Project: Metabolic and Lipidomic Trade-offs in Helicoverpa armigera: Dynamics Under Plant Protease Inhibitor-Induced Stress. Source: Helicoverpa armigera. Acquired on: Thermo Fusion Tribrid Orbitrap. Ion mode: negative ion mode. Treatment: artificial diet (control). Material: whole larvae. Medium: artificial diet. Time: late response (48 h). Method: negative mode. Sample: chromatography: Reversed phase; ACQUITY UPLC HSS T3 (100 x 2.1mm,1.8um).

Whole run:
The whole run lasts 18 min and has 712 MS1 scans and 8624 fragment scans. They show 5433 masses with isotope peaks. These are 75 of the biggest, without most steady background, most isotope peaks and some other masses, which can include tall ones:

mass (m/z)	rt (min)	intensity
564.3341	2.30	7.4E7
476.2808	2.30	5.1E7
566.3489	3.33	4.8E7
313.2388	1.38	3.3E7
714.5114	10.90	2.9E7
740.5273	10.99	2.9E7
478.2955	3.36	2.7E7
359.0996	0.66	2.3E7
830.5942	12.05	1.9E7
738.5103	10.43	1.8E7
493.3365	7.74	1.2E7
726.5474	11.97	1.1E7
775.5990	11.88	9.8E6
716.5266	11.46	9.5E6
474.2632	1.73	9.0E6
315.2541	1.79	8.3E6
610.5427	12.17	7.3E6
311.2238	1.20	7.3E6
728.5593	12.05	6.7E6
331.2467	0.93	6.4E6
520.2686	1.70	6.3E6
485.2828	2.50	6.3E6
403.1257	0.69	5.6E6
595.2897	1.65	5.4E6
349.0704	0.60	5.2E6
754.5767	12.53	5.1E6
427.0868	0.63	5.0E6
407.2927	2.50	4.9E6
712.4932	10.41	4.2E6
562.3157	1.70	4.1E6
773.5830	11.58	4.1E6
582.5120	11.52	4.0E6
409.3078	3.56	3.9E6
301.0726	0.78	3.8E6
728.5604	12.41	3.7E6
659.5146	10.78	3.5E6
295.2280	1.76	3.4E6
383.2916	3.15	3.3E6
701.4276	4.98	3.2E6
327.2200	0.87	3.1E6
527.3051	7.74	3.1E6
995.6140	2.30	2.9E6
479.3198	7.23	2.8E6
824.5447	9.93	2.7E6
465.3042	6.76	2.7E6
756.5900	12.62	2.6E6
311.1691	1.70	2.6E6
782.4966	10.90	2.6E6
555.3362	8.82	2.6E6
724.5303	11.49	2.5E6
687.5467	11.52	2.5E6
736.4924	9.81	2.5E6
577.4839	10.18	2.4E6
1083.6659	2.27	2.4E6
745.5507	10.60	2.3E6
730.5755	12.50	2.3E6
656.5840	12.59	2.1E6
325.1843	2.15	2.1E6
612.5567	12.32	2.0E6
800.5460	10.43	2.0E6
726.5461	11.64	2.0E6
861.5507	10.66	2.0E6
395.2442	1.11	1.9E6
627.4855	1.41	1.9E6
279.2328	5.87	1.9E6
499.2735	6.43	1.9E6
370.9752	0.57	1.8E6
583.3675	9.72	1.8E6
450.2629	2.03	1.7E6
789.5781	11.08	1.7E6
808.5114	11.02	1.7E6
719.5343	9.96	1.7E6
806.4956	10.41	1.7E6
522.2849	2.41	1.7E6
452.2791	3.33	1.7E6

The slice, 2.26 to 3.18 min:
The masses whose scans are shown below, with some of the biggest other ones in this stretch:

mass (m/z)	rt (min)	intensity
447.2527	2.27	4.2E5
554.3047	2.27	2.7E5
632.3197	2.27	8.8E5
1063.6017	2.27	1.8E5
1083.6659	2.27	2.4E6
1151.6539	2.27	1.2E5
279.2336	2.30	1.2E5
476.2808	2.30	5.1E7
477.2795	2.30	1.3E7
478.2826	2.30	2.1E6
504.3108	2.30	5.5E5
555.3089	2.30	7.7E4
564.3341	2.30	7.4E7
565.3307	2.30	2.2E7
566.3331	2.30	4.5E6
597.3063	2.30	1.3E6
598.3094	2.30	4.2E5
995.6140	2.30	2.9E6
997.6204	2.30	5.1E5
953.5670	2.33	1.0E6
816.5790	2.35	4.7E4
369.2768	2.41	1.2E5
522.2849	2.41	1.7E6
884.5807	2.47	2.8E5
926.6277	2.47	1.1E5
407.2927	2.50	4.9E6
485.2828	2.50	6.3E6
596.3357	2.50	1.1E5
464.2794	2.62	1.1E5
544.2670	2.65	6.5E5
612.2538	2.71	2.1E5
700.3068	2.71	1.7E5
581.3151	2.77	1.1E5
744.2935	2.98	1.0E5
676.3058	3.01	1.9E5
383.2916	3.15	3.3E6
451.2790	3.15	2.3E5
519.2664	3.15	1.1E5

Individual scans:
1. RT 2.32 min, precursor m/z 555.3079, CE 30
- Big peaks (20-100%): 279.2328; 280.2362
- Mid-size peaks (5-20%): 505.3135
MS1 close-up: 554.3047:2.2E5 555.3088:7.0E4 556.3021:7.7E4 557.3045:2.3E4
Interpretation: Tentative composition C26H50ClNO7P-. The selected precursor is its M+1 isotope peak.

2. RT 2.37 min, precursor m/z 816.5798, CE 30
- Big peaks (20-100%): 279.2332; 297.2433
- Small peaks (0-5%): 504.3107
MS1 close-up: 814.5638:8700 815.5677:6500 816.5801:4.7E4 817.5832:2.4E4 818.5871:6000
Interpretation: Tentative composition C44H83NO10P-.
Fragment ions: m/z 279.2332 C18H31O2-; m/z 297.2433 C18H33O3-; m/z 504.3107 C25H47NO7P-

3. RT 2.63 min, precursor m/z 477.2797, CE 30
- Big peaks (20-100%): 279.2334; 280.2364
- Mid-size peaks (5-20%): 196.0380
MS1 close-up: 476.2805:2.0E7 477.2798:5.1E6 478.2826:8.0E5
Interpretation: Composition C23H43NO7P-; not identified further. The selected precursor is its M+1 isotope peak.

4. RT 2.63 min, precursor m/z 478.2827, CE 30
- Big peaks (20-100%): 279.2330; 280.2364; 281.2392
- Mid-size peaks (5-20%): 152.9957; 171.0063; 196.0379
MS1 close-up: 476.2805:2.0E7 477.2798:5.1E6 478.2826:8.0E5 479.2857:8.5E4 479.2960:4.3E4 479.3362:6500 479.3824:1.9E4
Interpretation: A weak lead: LPE 18:2, C23H44NO7P, [M-H]-. The selected precursor is its M+2 isotope peak. Estimated probability 0.67.

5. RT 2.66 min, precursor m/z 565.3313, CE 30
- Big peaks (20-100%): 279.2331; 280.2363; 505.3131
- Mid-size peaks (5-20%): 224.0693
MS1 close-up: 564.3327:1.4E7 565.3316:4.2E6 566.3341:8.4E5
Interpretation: Composition C27H51NO9P-; not identified further. The selected precursor is its M+1 isotope peak.

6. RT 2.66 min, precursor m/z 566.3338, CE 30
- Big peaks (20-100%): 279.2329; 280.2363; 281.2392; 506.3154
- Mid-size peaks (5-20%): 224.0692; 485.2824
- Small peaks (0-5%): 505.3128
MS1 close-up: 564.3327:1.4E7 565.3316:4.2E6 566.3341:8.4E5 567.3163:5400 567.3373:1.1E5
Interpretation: Probably LPC 18:2, C26H50NO7P, as [M+HCOO]-. The selected precursor is its M+2 isotope peak. Estimated probability 0.83.

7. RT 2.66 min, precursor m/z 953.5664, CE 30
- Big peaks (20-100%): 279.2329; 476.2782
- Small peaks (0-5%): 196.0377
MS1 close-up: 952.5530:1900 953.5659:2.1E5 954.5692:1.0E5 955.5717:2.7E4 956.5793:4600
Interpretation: Tentative composition C46H87N2O14P2-. Estimated probability 0.84. Class: Glycerophospholipids.
Fragment ions: m/z 196.0377 C5H11NO5P-; m/z 279.2329 C18H31O2-

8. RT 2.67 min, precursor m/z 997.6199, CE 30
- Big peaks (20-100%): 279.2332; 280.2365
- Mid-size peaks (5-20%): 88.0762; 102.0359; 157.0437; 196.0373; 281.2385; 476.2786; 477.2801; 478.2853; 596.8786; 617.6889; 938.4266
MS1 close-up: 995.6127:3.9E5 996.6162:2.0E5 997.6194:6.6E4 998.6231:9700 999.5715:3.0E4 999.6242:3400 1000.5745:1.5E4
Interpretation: No formula scored well. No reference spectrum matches.

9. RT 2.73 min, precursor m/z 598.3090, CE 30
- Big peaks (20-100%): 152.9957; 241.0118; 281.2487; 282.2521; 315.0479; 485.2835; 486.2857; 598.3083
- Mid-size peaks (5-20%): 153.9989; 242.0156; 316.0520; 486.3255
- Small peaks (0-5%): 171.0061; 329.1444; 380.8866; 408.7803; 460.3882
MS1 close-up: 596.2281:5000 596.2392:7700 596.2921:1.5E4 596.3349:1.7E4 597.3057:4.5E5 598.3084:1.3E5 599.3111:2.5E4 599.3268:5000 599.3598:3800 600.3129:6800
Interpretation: Composition C27H50O12P-; not identified further. Estimated probability 0.98. Class: Glycerophospholipids. The selected precursor is its M+1 isotope peak.

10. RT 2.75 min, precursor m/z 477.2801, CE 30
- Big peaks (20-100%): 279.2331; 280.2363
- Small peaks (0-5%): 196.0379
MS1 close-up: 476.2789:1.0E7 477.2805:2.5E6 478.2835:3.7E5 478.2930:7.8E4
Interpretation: Composition C23H43NO7P-; not identified further. The selected precursor is its M+1 isotope peak.

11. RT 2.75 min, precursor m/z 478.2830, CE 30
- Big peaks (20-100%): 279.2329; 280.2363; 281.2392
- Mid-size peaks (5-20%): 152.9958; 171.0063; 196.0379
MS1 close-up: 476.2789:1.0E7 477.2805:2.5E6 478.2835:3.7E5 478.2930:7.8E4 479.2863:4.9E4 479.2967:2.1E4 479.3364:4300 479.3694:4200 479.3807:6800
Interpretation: A weak lead: LPE 18:2, C23H44NO7P, [M-H]-. The selected precursor is its M+2 isotope peak. Estimated probability 0.62.

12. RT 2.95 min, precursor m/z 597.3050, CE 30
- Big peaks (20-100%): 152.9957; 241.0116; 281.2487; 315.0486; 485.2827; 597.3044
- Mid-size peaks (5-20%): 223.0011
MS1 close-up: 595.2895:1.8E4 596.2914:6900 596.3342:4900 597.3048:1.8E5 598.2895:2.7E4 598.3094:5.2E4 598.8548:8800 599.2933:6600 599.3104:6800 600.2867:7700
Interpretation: Fragments are those of a lysophosphatidylinositol. Mass fits LPI 18:1, C27H51O12P, as [M-H]-.
Fragment ions: m/z 152.9957 C3H6O5P-; m/z 223.0011 C6H8O7P-; m/z 241.0116 C6H10O8P-; m/z 281.2487 C18H33O2-; m/z 315.0486 C9H16O10P-; m/z 597.3044 C27H50O12P- (precursor)

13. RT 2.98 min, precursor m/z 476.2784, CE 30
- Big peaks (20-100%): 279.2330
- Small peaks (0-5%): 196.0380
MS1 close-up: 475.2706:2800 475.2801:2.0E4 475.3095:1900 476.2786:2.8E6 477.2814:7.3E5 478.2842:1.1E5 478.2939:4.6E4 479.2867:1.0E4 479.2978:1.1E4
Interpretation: C23H43NO7P-; most likely C23H44NO7P as [M-H]-. No structure assigned. Estimated probability 1.00. Class: Glycerophospholipids.
Fragment ions: m/z 196.0380 C5H11NO5P-; m/z 279.2330 C18H31O2-

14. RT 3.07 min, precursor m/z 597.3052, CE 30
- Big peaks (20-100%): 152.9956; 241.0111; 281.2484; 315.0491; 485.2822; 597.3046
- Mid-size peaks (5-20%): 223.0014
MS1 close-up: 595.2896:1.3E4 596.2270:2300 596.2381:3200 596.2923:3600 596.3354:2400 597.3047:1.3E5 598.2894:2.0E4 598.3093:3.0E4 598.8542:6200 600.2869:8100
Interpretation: Level 3: LPI 18:1 | C27H51O12P | [M-H]-.
Fragment ions: m/z 152.9956 C3H6O5P-; m/z 223.0014 C6H8O7P-; m/z 241.0111 C6H10O8P-; m/z 281.2484 C18H33O2-; m/z 597.3046 C27H50O12P- (precursor)

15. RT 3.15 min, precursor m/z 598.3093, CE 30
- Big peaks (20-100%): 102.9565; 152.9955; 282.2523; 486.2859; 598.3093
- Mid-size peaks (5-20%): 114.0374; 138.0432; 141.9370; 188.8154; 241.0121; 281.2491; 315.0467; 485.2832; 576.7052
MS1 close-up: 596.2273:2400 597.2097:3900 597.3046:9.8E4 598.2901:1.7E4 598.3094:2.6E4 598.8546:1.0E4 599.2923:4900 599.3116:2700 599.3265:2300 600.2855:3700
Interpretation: [M-H]- of LPI 18:1, C27H51O12P. The selected precursor is its M+1 isotope peak. Estimated probability 0.93. The spectrum may be mixed.

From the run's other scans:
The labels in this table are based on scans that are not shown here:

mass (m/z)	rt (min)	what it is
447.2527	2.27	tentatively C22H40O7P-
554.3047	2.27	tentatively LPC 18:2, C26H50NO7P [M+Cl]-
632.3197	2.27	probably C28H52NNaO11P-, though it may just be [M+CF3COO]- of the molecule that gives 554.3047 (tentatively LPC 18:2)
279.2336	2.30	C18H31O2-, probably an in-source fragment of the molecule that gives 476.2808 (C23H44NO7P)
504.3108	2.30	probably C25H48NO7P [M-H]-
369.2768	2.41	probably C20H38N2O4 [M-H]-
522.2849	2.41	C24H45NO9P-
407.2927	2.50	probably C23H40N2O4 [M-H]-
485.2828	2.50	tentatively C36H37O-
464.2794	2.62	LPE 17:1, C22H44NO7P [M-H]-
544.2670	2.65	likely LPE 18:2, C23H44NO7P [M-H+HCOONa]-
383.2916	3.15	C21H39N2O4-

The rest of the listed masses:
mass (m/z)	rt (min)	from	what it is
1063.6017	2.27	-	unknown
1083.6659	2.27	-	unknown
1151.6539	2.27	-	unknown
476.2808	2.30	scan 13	probably C23H44NO7P [M-H]-
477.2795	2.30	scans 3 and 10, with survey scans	probably an isotope peak of 476.2808
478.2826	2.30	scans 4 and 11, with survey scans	probably an isotope peak of 476.2808
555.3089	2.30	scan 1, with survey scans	probably an isotope peak of 554.3047
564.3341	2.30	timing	probably [M+HCOO]- of the molecule that gives 554.3047 (tentatively LPC 18:2)
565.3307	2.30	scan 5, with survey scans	probably an isotope peak of 564.3341
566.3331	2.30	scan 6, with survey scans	probably an isotope peak of 564.3341
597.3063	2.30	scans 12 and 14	LPI 18:1, C27H51O12P [M-H]-
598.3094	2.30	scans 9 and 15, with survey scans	probably an isotope peak of 597.3063
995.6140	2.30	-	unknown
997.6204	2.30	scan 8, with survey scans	probably an isotope peak of 995.6140
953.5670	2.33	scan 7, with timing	probably [2M-H]- of the molecule that gives 476.2808 (C23H44NO7P)
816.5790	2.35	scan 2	tentatively C44H83NO10P-
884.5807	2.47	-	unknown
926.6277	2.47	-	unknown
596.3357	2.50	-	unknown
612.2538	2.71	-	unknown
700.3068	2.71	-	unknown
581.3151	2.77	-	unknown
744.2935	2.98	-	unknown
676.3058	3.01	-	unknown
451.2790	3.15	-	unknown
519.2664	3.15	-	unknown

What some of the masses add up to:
- At 2.27 min, 2 masses probably come from one molecule, tentatively LPC 18:2 (C26H50NO7P): 554.3047 [M+Cl]- and 564.3341 [M+HCOO]-.
- At 2.30 min, 3 masses probably come from one molecule, C23H44NO7P: 476.2808 [M-H]-, 953.5670 [2M-H]- and 279.2336 fragment.